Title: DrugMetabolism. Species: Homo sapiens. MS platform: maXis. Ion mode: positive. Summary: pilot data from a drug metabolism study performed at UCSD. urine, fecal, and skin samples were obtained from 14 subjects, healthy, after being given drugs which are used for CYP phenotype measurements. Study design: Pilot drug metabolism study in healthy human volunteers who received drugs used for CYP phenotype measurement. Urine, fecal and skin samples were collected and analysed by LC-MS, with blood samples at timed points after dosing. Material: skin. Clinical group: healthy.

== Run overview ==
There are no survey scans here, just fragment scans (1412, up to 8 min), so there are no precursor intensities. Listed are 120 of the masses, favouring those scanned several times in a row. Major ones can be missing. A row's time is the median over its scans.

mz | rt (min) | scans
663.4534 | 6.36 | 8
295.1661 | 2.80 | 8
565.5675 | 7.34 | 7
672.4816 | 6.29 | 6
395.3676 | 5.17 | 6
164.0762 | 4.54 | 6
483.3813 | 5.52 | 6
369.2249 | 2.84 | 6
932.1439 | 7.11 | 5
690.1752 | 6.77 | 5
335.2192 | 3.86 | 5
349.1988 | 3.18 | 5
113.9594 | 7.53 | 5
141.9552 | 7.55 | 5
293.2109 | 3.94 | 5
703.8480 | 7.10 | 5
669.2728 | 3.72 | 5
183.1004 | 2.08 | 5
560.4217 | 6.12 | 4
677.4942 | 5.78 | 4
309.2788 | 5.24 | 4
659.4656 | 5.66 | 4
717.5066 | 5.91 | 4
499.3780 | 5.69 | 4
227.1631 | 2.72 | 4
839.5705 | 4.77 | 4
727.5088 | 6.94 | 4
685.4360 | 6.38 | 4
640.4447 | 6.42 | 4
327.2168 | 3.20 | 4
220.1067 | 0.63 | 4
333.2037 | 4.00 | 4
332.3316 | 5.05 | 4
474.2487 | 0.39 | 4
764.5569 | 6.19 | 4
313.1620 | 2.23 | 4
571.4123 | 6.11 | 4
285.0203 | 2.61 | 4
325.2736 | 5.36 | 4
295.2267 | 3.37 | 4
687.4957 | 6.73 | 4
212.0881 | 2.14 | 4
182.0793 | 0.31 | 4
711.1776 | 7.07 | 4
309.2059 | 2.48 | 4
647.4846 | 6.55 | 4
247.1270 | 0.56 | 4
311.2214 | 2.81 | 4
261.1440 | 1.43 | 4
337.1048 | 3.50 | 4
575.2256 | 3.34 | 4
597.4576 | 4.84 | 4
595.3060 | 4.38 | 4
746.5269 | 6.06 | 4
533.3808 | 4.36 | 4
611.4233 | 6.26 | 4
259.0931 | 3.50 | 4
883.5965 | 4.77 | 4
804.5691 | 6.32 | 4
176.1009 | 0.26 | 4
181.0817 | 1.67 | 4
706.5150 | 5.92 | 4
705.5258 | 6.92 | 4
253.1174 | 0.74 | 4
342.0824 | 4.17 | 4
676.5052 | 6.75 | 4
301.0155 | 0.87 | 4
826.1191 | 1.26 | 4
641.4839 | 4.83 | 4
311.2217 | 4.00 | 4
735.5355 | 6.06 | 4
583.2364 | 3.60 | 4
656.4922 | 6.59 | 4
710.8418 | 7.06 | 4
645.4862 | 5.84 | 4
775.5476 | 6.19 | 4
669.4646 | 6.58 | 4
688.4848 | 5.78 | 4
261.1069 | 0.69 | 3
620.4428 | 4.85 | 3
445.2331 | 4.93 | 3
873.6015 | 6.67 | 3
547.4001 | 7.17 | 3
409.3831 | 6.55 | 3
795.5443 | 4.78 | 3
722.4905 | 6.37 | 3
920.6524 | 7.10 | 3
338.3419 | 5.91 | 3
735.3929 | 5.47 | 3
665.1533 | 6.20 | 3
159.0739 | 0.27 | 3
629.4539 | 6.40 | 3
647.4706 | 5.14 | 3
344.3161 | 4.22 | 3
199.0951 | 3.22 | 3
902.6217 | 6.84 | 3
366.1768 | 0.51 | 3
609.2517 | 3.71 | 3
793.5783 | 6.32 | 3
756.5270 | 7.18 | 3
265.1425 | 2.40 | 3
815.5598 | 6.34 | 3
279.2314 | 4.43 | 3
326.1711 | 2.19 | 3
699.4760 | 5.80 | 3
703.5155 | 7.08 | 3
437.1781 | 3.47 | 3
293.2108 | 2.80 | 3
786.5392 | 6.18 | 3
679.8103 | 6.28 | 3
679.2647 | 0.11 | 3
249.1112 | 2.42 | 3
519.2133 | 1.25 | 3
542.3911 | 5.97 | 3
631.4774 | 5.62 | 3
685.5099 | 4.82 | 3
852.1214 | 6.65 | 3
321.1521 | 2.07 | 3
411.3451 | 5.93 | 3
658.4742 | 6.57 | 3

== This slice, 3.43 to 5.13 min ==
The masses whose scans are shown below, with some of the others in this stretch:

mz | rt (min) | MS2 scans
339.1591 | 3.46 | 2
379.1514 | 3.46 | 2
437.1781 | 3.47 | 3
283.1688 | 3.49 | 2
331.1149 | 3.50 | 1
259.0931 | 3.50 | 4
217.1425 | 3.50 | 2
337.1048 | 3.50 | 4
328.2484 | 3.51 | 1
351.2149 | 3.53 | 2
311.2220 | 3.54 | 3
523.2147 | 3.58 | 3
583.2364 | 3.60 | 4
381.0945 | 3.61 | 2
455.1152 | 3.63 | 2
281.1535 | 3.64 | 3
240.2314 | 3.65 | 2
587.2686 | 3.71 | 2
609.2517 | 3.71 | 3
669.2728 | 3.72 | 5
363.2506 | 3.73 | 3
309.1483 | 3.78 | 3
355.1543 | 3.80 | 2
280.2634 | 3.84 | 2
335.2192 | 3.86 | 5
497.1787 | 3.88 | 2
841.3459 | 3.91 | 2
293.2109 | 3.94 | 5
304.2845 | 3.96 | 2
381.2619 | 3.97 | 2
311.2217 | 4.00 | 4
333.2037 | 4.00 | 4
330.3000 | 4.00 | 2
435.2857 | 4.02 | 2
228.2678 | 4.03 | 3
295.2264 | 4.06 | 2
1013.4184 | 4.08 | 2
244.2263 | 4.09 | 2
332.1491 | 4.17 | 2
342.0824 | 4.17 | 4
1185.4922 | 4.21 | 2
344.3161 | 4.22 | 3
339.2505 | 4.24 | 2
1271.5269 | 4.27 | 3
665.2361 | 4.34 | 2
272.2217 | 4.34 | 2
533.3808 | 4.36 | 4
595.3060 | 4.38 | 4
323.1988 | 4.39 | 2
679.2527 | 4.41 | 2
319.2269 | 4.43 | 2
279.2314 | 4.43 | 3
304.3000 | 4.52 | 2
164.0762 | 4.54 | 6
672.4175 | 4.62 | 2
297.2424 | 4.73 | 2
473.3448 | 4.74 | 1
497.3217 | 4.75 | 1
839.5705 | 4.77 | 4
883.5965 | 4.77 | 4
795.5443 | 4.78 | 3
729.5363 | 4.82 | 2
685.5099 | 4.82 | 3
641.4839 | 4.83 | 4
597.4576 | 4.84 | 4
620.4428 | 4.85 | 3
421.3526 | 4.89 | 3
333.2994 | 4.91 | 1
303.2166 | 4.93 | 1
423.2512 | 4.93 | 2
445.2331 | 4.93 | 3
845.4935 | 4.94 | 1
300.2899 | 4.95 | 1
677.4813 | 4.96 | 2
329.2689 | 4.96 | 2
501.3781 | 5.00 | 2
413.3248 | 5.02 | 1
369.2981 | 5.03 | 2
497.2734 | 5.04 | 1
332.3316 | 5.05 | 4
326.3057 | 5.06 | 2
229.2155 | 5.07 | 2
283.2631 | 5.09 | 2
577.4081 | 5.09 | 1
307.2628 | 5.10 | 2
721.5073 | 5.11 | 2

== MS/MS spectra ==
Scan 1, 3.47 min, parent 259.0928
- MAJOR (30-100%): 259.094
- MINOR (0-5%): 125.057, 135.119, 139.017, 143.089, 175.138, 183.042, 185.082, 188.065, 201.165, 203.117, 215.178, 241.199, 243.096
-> Best ion formula, uncertain: C13H16NaO4+. A better scan would help confirm this.

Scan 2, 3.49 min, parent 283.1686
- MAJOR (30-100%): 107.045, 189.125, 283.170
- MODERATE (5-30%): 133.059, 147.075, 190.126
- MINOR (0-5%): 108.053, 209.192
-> Best ion formula, uncertain: C19H23O2+. A better scan would help confirm this. Much of the strong signal is not assigned to this ion.

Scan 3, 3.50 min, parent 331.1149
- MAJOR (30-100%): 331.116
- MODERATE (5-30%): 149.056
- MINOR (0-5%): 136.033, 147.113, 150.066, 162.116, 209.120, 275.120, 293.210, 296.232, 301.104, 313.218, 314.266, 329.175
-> Ion formula C18H19O6+; adduct and structure open. A better scan would help confirm this.

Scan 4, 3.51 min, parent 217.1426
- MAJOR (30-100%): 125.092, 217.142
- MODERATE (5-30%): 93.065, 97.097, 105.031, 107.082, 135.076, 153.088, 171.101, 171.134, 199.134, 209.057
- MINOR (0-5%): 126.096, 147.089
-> Ion C11H21O4+, likely [M+H]+ of C11H20O4; structure open.

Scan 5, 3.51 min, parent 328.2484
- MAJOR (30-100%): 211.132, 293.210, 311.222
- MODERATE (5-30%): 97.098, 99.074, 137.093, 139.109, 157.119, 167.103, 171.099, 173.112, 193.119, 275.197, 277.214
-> Ion formula C18H34NO4+; adduct and structure open. Estimated probability 0.92.
Peak assignments: 311.222: C18H31O4+ (NH3 lost); 293.210: C18H29O3+ (H2O + NH3 lost); 275.197: C18H27O2+ (2 H2O + NH3 lost); 211.132: C12H19O3+; 171.099: C9H15O3+

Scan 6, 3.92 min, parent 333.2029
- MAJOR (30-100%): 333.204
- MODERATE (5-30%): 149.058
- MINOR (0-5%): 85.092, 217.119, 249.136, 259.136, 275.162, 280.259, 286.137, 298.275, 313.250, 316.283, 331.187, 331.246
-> Ion formula C18H30NaO4+; adduct and structure open. This ion alone may not settle the call. Estimated probability 0.97.
Peak assignments: 333.204: C18H30NaO4+ (precursor); 217.119: C12H18NaO2+

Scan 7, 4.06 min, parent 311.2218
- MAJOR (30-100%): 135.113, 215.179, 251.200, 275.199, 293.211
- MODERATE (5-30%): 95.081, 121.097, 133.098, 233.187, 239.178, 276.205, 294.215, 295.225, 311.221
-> Ion formula C18H31O4+; adduct and structure open. Estimated probability 0.99.
Peak assignments: 311.221: C18H31O4+ (precursor); 293.211: C18H29O3+ (H2O lost); 275.199: C18H27O2+ (2 H2O lost); 251.200: C16H27O2+ (C2H4O2 lost); 239.178: C18H23+; 233.187: C16H25O+ (C2H6O3 lost); 215.179: C16H23+

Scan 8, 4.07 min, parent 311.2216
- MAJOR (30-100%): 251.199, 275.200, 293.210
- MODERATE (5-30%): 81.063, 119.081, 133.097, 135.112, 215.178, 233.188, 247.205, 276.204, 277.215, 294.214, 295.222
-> Ion formula C18H31O4+; adduct and structure open. Estimated probability 0.99.
Peak assignments: 293.210: C18H29O3+ (H2O lost); 275.200: C18H27O2+ (2 H2O lost); 251.199: C16H27O2+ (C2H4O2 lost); 247.205: C17H27O+ (CH2O2 + H2O lost); 233.188: C16H25O+ (C2H6O3 lost); 215.178: C16H23+

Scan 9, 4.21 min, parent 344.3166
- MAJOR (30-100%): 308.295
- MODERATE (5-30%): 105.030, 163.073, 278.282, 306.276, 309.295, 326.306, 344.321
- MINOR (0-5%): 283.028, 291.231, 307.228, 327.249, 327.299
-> Ion C20H42NO3+, likely [M+H]+ of C20H41NO3; structure open. Estimated probability 0.95.
Peak assignments: 326.306: C20H40NO2+ (H2O lost); 308.295: C20H38NO+ (2 H2O lost); 278.282: C19H36N+

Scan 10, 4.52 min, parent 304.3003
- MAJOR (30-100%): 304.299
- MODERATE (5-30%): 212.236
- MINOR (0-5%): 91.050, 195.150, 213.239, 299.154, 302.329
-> [M]+ of C21H38N: Benzododecinium, CCCCCCCCCCCC[N+](C)(C)Cc1ccccc1, or an isomer much like it. Estimated probability 0.93. Likely class: Benzene and substituted derivatives.
Peak assignments: 304.299: C21H38N+ (precursor); 212.236: C14H30N+ (C7H8 lost)

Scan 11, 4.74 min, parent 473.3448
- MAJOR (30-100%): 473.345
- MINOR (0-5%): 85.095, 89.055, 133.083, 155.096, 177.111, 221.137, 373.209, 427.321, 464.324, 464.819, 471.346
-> Best ion formula, uncertain: C26H49O7+. A better scan would help confirm this.

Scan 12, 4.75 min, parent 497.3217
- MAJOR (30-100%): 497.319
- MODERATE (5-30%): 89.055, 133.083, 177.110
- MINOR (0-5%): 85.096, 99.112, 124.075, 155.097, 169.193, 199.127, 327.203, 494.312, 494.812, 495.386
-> Small ions: 169.193 C12H25+. No formula scored well. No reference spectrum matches.

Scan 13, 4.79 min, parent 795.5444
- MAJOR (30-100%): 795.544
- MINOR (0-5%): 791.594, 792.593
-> Best ion formula, uncertain: C39H80NaO14+. This ion alone may not settle the call.

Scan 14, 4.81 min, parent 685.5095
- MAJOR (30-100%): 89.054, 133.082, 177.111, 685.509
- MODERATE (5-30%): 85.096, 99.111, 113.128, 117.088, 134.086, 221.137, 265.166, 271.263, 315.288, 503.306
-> Ion C35H73O12+, likely [M+H]+ of C35H72O12; structure open.

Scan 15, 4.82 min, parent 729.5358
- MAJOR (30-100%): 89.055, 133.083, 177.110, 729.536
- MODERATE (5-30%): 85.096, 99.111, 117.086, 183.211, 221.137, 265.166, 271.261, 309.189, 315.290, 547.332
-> Ion formula C37H77O13+; adduct and structure open. Estimated probability 0.96. Likely class: Organooxygen compounds.
Peak assignments: 729.536: C37H77O13+ (precursor); 547.332: C24H51O13+; 315.290: C19H39O3+; 309.189: C14H29O7+; 271.261: C17H35O2+; 265.166: C12H25O6+; 221.137: C10H21O5+; 183.211: C13H27+; 177.110: C8H17O4+

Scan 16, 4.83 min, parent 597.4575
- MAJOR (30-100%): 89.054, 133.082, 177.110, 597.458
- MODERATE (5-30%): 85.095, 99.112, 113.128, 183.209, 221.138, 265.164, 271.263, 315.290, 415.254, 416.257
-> Ion C31H65O10+, likely [M+H]+ of C31H64O10; structure open. Estimated probability 0.85. Likely class: Organooxygen compounds.
Peak assignments: 597.458: C31H65O10+ (precursor); 415.254: C18H39O10+; 315.290: C19H39O3+; 271.263: C17H35O2+; 265.164: C12H25O6+; 221.138: C10H21O5+; 183.209: C13H27+; 177.110: C8H17O4+
Possible structures for C31H64O10 [M+H]+ (probability): CCCCCCCCCCCCCOCCOCCOCCOCCOCCOCCOCCOCCOCCO (0.35); CCCCCCCCCCC(C)COCCOCCOCCOCCOCCOCCOCCOCCOCCO (0.04); CC(C)CCCCCCCCCCOCCOCCOCCOCCOCCOCCOCCOCCOCCO (0.04); CCCCCCCC(CCCCC)OCCOCCOCCOCCOCCOCCOCCOCCOCCO (0.03); none of these (0.54)

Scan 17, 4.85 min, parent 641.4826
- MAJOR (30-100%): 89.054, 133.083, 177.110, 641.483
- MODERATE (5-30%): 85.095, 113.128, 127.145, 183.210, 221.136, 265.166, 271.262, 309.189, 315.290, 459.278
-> Best ion formula, uncertain: C33H69O11+. A better scan would help confirm this.

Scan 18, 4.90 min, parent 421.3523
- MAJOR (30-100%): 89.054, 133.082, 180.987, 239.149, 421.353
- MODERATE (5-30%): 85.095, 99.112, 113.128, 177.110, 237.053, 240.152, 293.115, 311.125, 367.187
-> Ion C23H49O6+, likely [M+H]+ of C23H48O6; structure open.

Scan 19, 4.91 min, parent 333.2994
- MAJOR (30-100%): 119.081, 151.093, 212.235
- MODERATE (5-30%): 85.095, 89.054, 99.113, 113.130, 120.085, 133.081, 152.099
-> Best ion formula, uncertain: C19H41O4+.

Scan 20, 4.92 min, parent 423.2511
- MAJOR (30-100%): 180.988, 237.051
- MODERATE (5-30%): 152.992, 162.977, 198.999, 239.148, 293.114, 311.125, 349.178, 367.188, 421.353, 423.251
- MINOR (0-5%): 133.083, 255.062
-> [M+H]+ of C20H39O7P, probably dibutyl 2-dibutoxyphosphorylbutanedioate, CCCCOC(=O)CC(C(=O)OCCCC)P(=O)(OCCCC)OCCCC. Estimated probability 0.76.
Peak assignments: 423.251: C20H40O7P+ (precursor); 367.188: C16H32O7P+ (C4H8 lost); 349.178: C16H30O6P+ (C4H10O lost); 311.125: C12H24O7P+; 293.114: C12H22O6P+; 255.062: C8H16O7P+; 237.051: C8H14O6P+; 198.999: C4H8O7P+; 180.988: C4H6O6P+; 162.977: C4H4O5P+
Possible structures for C20H39O7P [M+H]+ (probability): dibutyl 2-dibutoxyphosphorylbutanedioate, CCCCOC(=O)CC(C(=O)OCCCC)P(=O)(OCCCC)OCCCC (0.76); none of these (0.24)

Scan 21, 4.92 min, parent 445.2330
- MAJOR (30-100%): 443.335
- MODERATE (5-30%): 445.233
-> Comes out with scan 20, and together they fit one molecule, C20H39O7P, as [M+H]+ there and [M+Na]+ here. The ion is then C20H39NaO7P+.

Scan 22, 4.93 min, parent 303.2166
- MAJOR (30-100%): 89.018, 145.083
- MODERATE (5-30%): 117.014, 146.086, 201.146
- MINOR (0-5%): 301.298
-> Ion formula C16H31O5+; adduct and structure open. A better scan would help confirm this. Much of the strong signal is not assigned to this ion.

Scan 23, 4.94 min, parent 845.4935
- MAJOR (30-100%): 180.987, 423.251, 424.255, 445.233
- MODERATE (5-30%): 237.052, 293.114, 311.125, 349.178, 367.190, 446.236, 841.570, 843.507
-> Comes out with scan 20, and together they fit one molecule, C20H39O7P, as [M+H]+ there and [2M+H]+ here. So this ion is probably C40H79O14P2+.
Peak assignments: 180.987: C4H6O6P+

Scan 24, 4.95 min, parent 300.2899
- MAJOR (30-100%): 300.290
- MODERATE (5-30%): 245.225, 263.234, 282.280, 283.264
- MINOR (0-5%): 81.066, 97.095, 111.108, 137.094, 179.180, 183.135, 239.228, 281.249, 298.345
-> Ion formula C18H38NO2+; adduct and structure open.

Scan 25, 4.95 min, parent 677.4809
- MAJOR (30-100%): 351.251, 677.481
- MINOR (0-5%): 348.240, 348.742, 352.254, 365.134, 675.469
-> Ion C34H70NaO11+, likely [M+Na]+ of C34H70O11; structure open. This ion alone may not settle the call. Estimated probability 0.80.

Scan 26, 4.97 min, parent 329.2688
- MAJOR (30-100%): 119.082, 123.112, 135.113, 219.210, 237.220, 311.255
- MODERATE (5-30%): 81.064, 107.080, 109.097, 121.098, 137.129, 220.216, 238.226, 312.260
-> Tentatively the lipid MG 16:1 (C19H36O4, [M+H]+). Much of the strong signal is not assigned to this ion.

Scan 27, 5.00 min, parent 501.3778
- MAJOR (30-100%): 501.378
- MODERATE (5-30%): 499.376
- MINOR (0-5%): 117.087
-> Best ion formula, uncertain: C26H54NaO7+. This ion alone may not settle the call.

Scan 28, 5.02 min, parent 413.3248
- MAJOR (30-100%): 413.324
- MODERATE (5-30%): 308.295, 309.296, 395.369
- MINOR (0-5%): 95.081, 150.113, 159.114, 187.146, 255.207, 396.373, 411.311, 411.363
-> Best ion formula, uncertain: C22H46NaO5+. This ion alone may not settle the call.

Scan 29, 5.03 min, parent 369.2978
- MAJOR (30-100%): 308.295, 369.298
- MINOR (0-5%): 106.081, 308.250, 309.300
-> Best ion formula, uncertain: C22H41O4+. A better scan would help confirm this.

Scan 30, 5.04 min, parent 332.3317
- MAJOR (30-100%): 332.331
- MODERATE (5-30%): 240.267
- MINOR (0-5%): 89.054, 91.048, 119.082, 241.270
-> [M]+ of C23H42N: Benzyl-dimethyl-tetradecylammonium, CCCCCCCCCCCCCC[N+](C)(C)Cc1ccccc1, or an isomer much like it. Estimated probability 0.96. Likely class: Benzene and substituted derivatives.
Peak assignments: 332.331: C23H42N+ (precursor); 240.267: C16H34N+ (C7H8 lost)

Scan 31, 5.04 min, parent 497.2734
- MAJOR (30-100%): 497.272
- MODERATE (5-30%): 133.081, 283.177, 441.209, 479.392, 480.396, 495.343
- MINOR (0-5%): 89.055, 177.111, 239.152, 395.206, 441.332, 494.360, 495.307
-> Ion formula C24H42NaO9+; adduct and structure open. This ion alone may not settle the call.

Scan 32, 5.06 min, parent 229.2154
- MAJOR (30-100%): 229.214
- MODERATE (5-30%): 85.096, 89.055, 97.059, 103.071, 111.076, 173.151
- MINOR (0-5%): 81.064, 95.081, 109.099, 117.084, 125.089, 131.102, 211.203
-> Best ion formula, uncertain: C14H29O2+.

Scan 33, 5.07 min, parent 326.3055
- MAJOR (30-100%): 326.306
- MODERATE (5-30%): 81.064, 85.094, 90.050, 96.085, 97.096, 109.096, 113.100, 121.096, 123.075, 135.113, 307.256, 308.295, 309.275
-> Ion formula C20H40NO2+; adduct and structure open.

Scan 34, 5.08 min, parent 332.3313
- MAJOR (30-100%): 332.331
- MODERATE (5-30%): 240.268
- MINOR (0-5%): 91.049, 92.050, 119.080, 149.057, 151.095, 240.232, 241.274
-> [M]+ of C23H42N; probably Benzyl-dimethyl-tetradecylammonium, CCCCCCCCCCCCCC[N+](C)(C)Cc1ccccc1 or a near isomer. Estimated probability 0.88. Likely class: Benzene and substituted derivatives.
Peak assignments: 332.331: C23H42N+ (precursor); 240.268: C16H34N+ (C7H8 lost)

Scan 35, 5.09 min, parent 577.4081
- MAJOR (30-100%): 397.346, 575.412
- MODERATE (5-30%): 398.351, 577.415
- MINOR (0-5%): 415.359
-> Best ion formula, uncertain: C34H57O7+. A better scan would help confirm this.

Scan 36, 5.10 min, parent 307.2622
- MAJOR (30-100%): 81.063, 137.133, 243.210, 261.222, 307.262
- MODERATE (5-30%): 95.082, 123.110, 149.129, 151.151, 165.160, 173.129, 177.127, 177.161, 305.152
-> Probably FA 18:3 ethyl ester, C20H34O2, as [M+H]+. Much of the strong signal is not assigned to this ion.

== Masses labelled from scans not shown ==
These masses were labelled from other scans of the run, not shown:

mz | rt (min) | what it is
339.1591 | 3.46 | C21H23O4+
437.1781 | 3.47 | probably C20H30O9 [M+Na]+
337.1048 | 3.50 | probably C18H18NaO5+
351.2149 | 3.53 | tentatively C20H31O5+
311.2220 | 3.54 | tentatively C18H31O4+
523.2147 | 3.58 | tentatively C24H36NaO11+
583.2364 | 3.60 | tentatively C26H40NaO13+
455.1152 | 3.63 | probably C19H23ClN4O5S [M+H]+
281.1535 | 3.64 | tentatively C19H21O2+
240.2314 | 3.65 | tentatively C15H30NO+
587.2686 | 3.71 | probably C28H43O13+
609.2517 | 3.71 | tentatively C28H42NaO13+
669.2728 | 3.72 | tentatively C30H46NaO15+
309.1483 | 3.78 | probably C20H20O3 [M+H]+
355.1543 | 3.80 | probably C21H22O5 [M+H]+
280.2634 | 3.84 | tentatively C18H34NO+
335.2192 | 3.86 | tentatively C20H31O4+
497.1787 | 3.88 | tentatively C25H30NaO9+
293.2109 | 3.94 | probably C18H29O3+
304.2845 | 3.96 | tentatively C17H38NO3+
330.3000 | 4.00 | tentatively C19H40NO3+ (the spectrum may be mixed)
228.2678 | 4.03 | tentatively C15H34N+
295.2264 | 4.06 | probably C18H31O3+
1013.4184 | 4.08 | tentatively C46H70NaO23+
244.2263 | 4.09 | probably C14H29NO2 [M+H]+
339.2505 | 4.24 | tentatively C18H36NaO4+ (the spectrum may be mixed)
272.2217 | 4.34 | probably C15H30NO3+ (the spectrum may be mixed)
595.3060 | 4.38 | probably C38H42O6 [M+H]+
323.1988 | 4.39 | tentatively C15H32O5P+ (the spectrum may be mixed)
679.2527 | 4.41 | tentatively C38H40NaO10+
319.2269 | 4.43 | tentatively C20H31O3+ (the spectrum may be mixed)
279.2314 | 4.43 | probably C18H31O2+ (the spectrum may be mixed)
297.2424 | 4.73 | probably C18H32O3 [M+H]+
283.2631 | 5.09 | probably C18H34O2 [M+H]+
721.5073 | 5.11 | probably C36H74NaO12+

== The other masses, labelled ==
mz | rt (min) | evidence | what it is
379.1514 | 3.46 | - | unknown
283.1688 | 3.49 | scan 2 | tentatively C19H23O2+ (the spectrum may be mixed)
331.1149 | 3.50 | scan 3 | probably C18H19O6+
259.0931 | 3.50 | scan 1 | tentatively C13H16NaO4+
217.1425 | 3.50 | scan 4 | probably C11H20O4 [M+H]+
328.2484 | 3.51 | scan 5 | C18H34NO4+
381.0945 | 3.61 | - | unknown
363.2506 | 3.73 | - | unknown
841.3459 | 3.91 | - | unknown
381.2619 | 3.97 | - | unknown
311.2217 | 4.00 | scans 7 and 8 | C18H31O4+
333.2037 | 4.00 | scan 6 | probably C18H30NaO4+
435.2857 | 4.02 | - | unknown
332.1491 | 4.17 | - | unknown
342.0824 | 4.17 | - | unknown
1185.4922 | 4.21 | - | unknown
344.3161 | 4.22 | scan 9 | probably C20H41NO3 [M+H]+
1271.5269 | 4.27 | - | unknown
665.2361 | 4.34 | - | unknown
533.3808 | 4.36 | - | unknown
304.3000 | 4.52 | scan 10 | Benzododecinium or an isomer, C21H38N [M]+, usually a lab contaminant
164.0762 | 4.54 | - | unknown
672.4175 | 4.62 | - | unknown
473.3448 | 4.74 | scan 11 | tentatively C26H49O7+
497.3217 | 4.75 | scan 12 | unknown
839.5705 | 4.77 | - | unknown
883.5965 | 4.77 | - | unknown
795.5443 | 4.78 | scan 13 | tentatively C39H80NaO14+
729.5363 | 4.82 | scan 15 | C37H77O13+
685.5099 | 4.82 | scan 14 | probably C35H72O12 [M+H]+
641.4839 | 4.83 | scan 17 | tentatively C33H69O11+
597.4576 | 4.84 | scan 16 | probably C31H64O10 [M+H]+
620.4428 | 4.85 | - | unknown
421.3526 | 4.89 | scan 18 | probably C23H48O6 [M+H]+
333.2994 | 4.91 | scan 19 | tentatively C19H41O4+
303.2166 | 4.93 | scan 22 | probably C16H31O5+ (the spectrum may be mixed)
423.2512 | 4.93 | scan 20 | likely dibutyl 2-dibutoxyphosphorylbutanedioate, C20H39O7P [M+H]+, usually a lab contaminant
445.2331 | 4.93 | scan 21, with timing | probably [M+Na]+ of the molecule that gives 423.2512 (likely dibutyl 2-dibutoxyphosphorylbutanedioate), usually a lab contaminant
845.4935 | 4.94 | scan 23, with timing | probably [2M+H]+ of the molecule that gives 423.2512 (likely dibutyl 2-dibutoxyphosphorylbutanedioate), usually a lab contaminant
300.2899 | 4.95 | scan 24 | probably C18H38NO2+
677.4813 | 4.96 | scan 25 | probably C34H70O11 [M+Na]+
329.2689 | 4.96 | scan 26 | tentatively MG 16:1, C19H36O4 [M+H]+ (the spectrum may be mixed)
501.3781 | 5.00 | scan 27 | tentatively C26H54NaO7+
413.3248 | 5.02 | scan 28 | tentatively C22H46NaO5+
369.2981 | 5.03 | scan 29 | tentatively C22H41O4+
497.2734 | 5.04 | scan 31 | probably C24H42NaO9+
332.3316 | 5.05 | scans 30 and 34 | Benzyl-dimethyl-tetradecylammonium or an isomer, C23H42N [M]+, usually a lab contaminant
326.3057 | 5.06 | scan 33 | probably C20H40NO2+
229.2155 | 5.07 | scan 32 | tentatively C14H29O2+
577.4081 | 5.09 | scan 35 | tentatively C34H57O7+
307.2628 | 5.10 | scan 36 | likely FA 18:3 ethyl ester, C20H34O2 [M+H]+ (the spectrum may be mixed)

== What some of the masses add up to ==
- At 4.93 min, 3 masses probably come from one molecule, likely dibutyl 2-dibutoxyphosphorylbutanedioate (C20H39O7P), usually a lab contaminant: 423.2512 [M+H]+, 445.2331 [M+Na]+ and 845.4935 [2M+H]+.